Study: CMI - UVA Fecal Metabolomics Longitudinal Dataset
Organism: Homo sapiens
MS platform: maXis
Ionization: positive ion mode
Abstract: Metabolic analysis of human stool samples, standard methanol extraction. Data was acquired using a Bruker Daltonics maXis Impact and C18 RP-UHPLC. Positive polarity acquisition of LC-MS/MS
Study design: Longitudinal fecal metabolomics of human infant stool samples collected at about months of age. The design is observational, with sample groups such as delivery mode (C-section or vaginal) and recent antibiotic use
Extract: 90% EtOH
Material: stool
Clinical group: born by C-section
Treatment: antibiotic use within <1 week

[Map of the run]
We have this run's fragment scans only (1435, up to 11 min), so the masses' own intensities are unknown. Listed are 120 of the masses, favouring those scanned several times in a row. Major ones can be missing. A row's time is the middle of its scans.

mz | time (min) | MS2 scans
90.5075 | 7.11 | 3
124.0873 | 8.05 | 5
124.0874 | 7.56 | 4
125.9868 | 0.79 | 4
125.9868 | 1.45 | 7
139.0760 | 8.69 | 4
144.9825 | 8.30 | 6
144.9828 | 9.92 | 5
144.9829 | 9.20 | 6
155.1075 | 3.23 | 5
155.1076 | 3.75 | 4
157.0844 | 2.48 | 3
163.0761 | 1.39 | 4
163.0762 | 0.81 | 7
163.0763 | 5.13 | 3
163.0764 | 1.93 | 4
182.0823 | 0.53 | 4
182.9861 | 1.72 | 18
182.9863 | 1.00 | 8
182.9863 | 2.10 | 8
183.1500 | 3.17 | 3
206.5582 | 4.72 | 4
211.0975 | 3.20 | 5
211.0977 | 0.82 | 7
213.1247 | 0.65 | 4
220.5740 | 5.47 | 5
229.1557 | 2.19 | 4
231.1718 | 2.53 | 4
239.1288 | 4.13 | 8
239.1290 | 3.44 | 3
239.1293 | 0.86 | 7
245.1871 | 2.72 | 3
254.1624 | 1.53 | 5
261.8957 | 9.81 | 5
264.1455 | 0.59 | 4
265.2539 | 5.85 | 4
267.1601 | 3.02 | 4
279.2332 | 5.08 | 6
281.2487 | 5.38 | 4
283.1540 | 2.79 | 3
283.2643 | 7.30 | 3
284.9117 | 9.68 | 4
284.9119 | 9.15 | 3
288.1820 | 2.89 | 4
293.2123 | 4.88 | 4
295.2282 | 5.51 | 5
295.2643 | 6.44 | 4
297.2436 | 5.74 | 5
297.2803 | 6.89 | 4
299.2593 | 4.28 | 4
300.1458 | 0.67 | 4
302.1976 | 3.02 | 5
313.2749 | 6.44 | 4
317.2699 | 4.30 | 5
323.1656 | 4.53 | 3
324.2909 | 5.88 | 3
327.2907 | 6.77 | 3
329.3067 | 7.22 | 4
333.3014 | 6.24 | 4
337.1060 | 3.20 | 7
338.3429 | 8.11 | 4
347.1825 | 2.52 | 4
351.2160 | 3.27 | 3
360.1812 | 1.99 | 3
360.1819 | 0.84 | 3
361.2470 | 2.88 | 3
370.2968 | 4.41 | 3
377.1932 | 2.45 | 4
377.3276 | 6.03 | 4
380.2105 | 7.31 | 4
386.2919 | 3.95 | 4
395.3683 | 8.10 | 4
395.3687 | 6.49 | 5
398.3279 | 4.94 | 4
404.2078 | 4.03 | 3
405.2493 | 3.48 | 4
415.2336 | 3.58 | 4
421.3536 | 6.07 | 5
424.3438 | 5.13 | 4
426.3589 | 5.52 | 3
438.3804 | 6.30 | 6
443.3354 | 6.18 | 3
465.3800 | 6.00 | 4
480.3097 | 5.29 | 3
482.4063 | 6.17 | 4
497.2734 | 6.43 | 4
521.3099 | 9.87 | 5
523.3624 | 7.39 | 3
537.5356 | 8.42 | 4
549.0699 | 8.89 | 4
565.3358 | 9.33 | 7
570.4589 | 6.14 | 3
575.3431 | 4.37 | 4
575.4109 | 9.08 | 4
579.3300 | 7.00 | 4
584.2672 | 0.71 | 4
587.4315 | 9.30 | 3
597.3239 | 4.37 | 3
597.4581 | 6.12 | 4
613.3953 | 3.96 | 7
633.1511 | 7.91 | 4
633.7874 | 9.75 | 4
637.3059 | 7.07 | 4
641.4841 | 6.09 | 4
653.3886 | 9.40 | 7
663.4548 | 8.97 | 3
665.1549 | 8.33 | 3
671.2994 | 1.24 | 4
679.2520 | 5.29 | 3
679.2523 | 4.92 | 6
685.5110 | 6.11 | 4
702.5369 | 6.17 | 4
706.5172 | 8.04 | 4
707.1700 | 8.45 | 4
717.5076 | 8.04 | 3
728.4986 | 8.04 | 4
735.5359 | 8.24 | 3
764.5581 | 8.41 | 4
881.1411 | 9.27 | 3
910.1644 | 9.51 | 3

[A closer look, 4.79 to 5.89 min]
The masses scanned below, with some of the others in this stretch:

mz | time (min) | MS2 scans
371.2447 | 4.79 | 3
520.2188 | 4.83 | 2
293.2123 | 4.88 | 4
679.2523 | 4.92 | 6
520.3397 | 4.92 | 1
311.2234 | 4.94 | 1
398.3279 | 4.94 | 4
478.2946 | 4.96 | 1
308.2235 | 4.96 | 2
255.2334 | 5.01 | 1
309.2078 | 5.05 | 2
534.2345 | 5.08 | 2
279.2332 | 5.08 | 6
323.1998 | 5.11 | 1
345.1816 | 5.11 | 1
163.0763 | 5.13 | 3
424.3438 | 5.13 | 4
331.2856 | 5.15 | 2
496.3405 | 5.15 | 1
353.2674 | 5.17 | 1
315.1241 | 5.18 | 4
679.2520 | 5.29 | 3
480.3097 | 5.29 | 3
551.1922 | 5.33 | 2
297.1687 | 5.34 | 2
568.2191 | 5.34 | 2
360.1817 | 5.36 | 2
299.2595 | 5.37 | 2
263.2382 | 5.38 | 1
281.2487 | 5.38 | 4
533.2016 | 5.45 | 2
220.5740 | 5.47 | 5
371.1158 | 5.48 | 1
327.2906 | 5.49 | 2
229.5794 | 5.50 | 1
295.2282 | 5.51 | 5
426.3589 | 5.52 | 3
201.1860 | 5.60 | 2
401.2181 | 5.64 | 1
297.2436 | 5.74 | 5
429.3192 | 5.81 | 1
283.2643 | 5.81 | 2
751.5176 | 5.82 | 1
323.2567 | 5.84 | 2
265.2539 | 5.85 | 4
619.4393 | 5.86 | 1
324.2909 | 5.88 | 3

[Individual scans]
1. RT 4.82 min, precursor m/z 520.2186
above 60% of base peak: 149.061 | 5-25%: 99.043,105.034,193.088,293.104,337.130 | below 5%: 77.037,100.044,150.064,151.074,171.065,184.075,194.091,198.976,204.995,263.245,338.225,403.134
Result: Ion C26H34NO10+, likely [M+NH4]+ of C26H30O10; structure open. Confidence 0.97. Class: Benzene and substituted derivatives.
Chance of each structure for C26H30O10 [M+NH4]+:
- O=C(CCC(=O)OCCOCCOC(=O)c1ccccc1)OCCOCCOC(=O)c1ccccc1 (in silico): 0.23
- other: 0.77
Peaks:
- 105.034 C7H5O+
- 149.061 C9H9O2+
- 293.104 C15H17O6+
- 337.130 C17H21O7+

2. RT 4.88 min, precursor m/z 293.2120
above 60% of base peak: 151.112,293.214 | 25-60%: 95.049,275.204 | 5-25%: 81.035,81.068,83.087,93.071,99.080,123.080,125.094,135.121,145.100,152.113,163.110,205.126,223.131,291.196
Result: The ion is C18H29O3+. Confidence 0.99.
Peaks:
- 81.035 C5H5O+
- 93.071 C7H9+
- 95.049 C6H7O+
- 99.080 C6H11O+
- 123.080 C8H11O+
- 151.112 C10H15O+
- 293.214 C18H29O3+ precursor

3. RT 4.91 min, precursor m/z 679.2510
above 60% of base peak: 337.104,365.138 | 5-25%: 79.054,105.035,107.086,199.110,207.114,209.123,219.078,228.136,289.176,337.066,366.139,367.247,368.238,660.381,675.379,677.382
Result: Ion formula probably C36H35N6O8+. A better scan would help confirm this. Confidence 0.68.
Peaks:
- 79.054 C6H7+
- 107.086 C8H11+
- 207.114 C11H15N2O2+
- 228.136 C10H18N3O3+

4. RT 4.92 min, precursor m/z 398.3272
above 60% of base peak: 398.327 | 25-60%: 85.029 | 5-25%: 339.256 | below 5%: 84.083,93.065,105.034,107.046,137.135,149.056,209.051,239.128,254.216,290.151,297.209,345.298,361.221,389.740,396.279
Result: Lipid: CAR 16:1 (C23H43NO4, [M+H]+). The chain is known only by its carbons and double bonds.
Peaks:
- 85.029 C4H5O2+
- 105.034 C7H5O+
- 339.256 C20H35O4+
- 398.327 C23H44NO4+ precursor

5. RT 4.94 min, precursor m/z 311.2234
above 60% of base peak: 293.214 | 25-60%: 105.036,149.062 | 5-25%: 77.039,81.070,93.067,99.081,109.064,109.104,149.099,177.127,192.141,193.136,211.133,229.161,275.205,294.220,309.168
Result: Ion C18H31O4+, likely [M+H]+ of C18H30O4; structure open.

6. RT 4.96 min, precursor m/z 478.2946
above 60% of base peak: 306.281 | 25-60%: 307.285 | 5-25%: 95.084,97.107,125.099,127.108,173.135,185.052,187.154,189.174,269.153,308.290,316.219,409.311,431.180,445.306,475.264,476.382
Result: Ion C23H45NO7P+, likely [M+H]+ of C23H44NO7P; structure open. Confidence 0.84. Class: Glycerophospholipids.
Chance of each structure:
- GP-NAE 18:2, CCCCCC=CCC=CCCCCCCCC(=O)NCCOP(=O)(O)OCC(O)CO as [M+H]+: 0.38
- CCC=CCC=CCC=CCCCCCCCC(=O)OCC(O)COP(=O)(O)OCC as [M+NH4]+: 0.08
- CCCCCC=CCC=CCCCCCCCC(=O)C(CN)OP(=O)(O)OCC(O)CO as [M+H]+: 0.08
- other: 0.46
Peaks:
- 269.153 C11H26O5P+
- 306.281 C20H36NO+

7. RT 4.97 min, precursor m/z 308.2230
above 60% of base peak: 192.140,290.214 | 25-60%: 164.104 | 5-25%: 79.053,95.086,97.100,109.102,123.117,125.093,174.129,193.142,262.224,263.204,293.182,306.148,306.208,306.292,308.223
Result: Ion formula probably C18H30NO3+.

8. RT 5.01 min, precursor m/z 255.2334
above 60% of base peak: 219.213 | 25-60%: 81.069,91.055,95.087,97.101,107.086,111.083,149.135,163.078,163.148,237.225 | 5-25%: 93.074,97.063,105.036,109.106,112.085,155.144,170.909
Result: The ion is C16H31O2+. Much of the strong signal is not assigned to this ion.

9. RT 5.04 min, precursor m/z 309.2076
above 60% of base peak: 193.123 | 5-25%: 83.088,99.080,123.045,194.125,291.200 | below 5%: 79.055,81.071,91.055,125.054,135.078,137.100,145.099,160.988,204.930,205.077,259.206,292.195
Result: Ion C18H29O4+, likely [M+H]+ of C18H28O4; structure open. A better scan would help confirm this. Confidence 0.79.
Peaks:
- 99.080 C6H11O+
- 123.045 C7H7O2+
- 193.123 C12H17O2+

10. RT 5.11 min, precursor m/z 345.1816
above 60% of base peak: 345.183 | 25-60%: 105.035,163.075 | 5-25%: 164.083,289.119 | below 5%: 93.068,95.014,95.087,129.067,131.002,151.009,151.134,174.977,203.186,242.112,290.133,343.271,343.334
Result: Ion C19H25N2O4+, likely [M+H]+ of C19H24N2O4; structure open. Confidence 0.80.
Peaks:
- 95.014 C5H3O2+
- 95.087 C7H11+
- 105.035 C7H5O+
- 129.067 C5H9N2O2+
- 163.075 C10H11O2+
- 164.083 C10H12O2+•
- 289.119 C15H17N2O4+
- 345.183 C19H25N2O4+ precursor

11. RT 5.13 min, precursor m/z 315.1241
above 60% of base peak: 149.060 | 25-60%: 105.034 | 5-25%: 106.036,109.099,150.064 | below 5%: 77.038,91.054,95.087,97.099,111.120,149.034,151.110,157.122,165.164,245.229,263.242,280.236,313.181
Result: Likely Diethylene glycol dibenzoate, O=C(OCCOCCOC(=O)c1ccccc1)c1ccccc1 (C18H18O5, [M+H]+). A better scan would help confirm this. Confidence 0.87.
Chance of each structure for C18H18O5 [M+H]+:
- Diethylene glycol dibenzoate, O=C(OCCOCCOC(=O)c1ccccc1)c1ccccc1: 0.87
- other: 0.13
Peaks:
- 95.087 C7H11+
- 105.034 C7H5O+ benzoyl
- 149.060 C9H9O2+

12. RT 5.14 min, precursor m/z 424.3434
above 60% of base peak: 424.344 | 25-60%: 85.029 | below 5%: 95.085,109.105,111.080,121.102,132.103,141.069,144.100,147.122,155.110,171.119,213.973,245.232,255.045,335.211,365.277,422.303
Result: The ion is C25H46NO4+. Confidence 0.99.
Peaks:
- 85.029 C4H5O2+
- 95.085 C7H11+
- 111.080 C7H11O+
- 424.344 C25H46NO4+ precursor

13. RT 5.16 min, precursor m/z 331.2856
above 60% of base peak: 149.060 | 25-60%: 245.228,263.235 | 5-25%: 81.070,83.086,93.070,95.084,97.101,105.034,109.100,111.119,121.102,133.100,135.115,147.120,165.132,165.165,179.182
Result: The ion is C19H39O4+.

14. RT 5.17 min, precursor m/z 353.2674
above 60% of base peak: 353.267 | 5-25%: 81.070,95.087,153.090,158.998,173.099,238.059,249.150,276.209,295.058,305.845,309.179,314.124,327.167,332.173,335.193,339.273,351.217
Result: Ion formula probably C19H38NaO4+. Another ion of the same compound would help confirm this.

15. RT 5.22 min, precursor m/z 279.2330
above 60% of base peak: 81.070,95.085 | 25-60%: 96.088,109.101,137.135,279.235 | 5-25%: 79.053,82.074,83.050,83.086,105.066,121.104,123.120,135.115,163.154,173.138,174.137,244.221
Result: The ion is C18H31O2+. A better scan would help confirm this. Confidence 0.98.
Peaks:
- 81.070 C6H9+
- 83.050 C5H7O+
- 83.086 C6H11+
- 95.085 C7H11+
- 109.101 C8H13+
- 279.235 C18H31O2+ precursor

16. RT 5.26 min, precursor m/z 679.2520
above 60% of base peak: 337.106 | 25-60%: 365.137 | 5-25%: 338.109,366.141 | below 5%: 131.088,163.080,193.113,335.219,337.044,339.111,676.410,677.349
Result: Ion formula probably C36H35N6O8+. A better scan would help confirm this. Confidence 0.71.

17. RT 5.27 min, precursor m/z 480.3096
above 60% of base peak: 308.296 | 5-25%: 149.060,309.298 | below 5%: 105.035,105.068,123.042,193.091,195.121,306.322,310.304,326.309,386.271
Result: Ion C23H47NO7P+, likely [M+H]+ of C23H46NO7P; structure open. Confidence 0.90. Class: Glycerophospholipids.
Chance of each structure for C23H46NO7P [M+H]+:
- GP-NAE 18:1, CCCCCCCCC=CCCCCCCCC(=O)NCCOP(=O)(O)OCC(O)CO: 0.49
- CCCCCCCCC=CCCCCCCCC(=O)C(CN)OP(=O)(O)OCC(O)CO: 0.03
- other: 0.48
Peaks:
- 149.060 C9H9O2+
- 308.296 C20H38NO+

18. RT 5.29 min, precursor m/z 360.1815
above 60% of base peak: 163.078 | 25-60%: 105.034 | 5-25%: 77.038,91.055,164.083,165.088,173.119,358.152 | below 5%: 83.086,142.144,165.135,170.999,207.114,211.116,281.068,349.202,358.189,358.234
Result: The ion is C20H26NO5+. Another ion of the same compound would help confirm this. Much of the strong signal is not assigned to this ion.

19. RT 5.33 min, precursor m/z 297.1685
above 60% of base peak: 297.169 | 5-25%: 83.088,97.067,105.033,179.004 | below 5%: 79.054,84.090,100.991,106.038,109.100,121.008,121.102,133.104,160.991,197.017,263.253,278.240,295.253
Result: Ion formula probably C14H26NaO5+.

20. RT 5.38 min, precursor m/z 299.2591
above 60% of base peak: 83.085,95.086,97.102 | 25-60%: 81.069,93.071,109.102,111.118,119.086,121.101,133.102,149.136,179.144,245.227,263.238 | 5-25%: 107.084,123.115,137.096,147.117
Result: Ion C18H35O3+, likely [M+H]+ of C18H34O3; structure open. Confidence 0.79.
Chance of each structure for C18H34O3 [M+H]+:
- FA 18:1+1O, CCCCCCCCC1OC1CCCCCCCC(=O)O: 0.15
- 10-Oxooctadecanoic acid, CCCCCCCCC(=O)CCCCCCCCC(=O)O: 0.05
- 12-Oxooctadecanoic acid, CCCCCCC(=O)CCCCCCCCCCC(=O)O: 0.04
- other: 0.76
Peaks:
- 81.069 C6H9+
- 83.085 C6H11+
- 93.071 C7H9+
- 95.086 C7H11+
- 97.102 C7H13+
- 109.102 C8H13+
- 111.118 C8H15+
- 119.086 C9H11+
- 133.102 C10H13+
- 137.096 C9H13O+
- 147.117 C11H15+
- 245.227 C18H29+
- 263.238 C18H31O+

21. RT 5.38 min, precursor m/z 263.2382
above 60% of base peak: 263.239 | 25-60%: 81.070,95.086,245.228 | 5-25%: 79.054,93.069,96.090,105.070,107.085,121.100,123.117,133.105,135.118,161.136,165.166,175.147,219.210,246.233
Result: Appears at about the same time as scan 20, and together they fit one molecule, C18H34O3, as [M+H]+ there and [M+H-2H2O]+ here. That would make the ion C18H31O+.
Peaks:
- 79.054 C6H7+
- 81.070 C6H9+
- 95.086 C7H11+
- 105.070 C8H9+
- 123.117 C9H15+
- 135.118 C10H15+
- 219.210 C16H27+
- 245.228 C18H29+
- 263.239 C18H31O+ precursor

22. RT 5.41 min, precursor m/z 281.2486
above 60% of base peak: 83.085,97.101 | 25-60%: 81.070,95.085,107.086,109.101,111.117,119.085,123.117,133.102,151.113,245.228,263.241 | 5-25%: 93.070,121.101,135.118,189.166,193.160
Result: Elutes with scan 20, and the two masses fit one molecule, C18H34O3, as [M+H]+ there and [M+H-H2O]+ here. So this ion is probably C18H33O2+.
Peaks:
- 81.070 C6H9+
- 83.085 C6H11+
- 93.070 C7H9+
- 95.085 C7H11+
- 97.101 C7H13+
- 107.086 C8H11+
- 109.101 C8H13+
- 111.117 C8H15+
- 119.085 C9H11+
- 121.101 C9H13+
- 123.117 C9H15+
- 133.102 C10H13+
- 135.118 C10H15+
- 151.113 C10H15O+
- 193.160 C13H21O+
- 245.228 C18H29+

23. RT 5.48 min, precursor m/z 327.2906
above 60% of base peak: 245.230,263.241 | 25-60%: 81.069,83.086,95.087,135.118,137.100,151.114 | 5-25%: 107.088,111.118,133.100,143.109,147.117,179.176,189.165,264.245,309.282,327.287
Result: The ion is C20H39O3+. A better scan would help confirm this. Much of the strong signal is not assigned to this ion.

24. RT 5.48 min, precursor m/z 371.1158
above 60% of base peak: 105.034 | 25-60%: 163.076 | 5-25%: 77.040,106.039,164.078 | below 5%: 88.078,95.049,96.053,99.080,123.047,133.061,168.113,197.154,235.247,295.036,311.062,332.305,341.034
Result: Ion formula probably C20H19O7+. A better scan would help confirm this. Confidence 0.54.
Peaks:
- 95.049 C6H7O+
- 105.034 C7H5O+
- 163.076 C10H11O2+

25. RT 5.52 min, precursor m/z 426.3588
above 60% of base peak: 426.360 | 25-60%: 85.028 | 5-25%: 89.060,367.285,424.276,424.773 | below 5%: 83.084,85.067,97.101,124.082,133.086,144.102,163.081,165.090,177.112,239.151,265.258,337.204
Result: Level 3: CAR 18:1 | C25H47NO4 | [M+H]+. Double-bond position and branching are not determined.
Peaks:
- 85.028 C4H5O2+
- 97.101 C7H13+
- 144.102 C7H14NO2+
- 367.285 C22H39O4+
- 426.360 C25H48NO4+ precursor

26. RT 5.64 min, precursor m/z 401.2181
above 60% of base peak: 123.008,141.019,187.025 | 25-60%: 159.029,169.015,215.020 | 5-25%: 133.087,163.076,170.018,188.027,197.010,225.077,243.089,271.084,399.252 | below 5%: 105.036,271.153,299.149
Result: Ion C20H33O8+, likely [M+H]+ of C20H32O8; structure open. Confidence 0.96. Class: Carboxylic acids and derivatives.
Peaks:
- 141.019 C6H5O4+
- 159.029 C6H7O5+
- 163.076 C10H11O2+
- 169.015 C7H5O5+
- 187.025 C7H7O6+
- 197.010 C8H5O6+
- 215.020 C8H7O7+
- 225.077 C11H13O5+
- 299.149 C15H23O6+

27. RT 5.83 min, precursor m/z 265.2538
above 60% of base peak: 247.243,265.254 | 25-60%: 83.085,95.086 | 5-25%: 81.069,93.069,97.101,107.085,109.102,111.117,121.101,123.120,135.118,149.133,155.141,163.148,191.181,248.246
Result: The ion is C18H33O+. Confidence 1.00. Class: Fatty Acyls.
Peaks:
- 81.069 C6H9+
- 83.085 C6H11+
- 93.069 C7H9+
- 95.086 C7H11+
- 97.101 C7H13+
- 107.085 C8H11+
- 109.102 C8H13+
- 111.117 C8H15+
- 121.101 C9H13+
- 135.118 C10H15+
- 149.133 C11H17+
- 163.148 C12H19+
- 191.181 C14H23+
- 247.243 C18H31+
- 265.254 C18H33O+ precursor

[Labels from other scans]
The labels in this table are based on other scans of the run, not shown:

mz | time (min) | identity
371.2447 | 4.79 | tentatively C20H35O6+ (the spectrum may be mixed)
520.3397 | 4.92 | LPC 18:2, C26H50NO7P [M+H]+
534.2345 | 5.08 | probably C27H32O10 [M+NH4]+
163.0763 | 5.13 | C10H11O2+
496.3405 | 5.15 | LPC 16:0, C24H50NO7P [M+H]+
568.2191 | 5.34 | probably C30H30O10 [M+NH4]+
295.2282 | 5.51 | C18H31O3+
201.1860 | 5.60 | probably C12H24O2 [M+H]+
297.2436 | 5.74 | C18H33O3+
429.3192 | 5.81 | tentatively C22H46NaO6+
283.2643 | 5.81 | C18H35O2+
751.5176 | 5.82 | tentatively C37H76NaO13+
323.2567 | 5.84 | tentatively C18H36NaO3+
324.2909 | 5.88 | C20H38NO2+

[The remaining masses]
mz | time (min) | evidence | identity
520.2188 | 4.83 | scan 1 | probably C26H30O10 [M+NH4]+
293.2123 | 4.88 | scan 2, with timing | probably [M+H-H2O]+ of the molecule that gives 311.2234 (C18H30O4)
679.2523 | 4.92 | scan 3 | tentatively C36H35N6O8+
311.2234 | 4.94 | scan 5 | probably C18H30O4 [M+H]+
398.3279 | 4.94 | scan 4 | CAR 16:1, C23H43NO4 [M+H]+
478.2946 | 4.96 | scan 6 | probably C23H44NO7P [M+H]+
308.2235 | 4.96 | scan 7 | tentatively C18H30NO3+
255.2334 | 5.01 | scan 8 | probably C16H31O2+ (the spectrum may be mixed)
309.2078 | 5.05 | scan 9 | probably C18H28O4 [M+H]+
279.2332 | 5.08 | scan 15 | probably C18H31O2+
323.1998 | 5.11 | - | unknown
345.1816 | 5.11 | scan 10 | probably C19H24N2O4 [M+H]+
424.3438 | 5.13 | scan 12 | C25H46NO4+
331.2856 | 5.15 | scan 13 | probably C19H39O4+
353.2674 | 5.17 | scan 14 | tentatively C19H38NaO4+
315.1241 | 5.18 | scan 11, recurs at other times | likely Diethylene glycol dibenzoate, C18H18O5 [M+H]+, usually a lab contaminant (perhaps background, or a peak's tail)
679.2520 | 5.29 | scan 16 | tentatively C36H35N6O8+
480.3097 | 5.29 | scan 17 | probably C23H46NO7P [M+H]+
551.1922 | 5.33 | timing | probably [M+H]+ of the molecule that gives 568.2191 (C30H30O10)
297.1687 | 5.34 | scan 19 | tentatively C14H26NaO5+
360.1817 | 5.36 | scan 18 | probably C20H26NO5+ (the spectrum may be mixed)
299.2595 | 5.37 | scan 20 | probably C18H34O3 [M+H]+
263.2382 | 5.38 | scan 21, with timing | probably [M+H-2H2O]+ of the molecule that gives 299.2595 (C18H34O3)
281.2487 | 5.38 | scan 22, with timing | probably [M+H-H2O]+ of the molecule that gives 299.2595 (C18H34O3)
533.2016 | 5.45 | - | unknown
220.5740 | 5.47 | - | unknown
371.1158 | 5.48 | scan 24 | tentatively C20H19O7+
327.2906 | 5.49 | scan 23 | probably C20H39O3+ (the spectrum may be mixed)
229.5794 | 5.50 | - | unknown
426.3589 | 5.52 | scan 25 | CAR 18:1, C25H47NO4 [M+H]+
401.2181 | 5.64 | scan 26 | probably C20H32O8 [M+H]+
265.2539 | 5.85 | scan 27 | C18H33O+
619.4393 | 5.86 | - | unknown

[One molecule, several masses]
- At 4.94 min, 2 masses probably come from one molecule, C18H30O4: 311.2234 [M+H]+ and 293.2123 [M+H-H2O]+.
- At 5.34 min, 2 masses probably come from one molecule, C30H30O10: 568.2191 [M+NH4]+ and 551.1922 [M+H]+.
- At 5.37 min, 3 masses probably come from one molecule, C18H34O3: 299.2595 [M+H]+, 281.2487 [M+H-H2O]+ and 263.2382 [M+H-2H2O]+.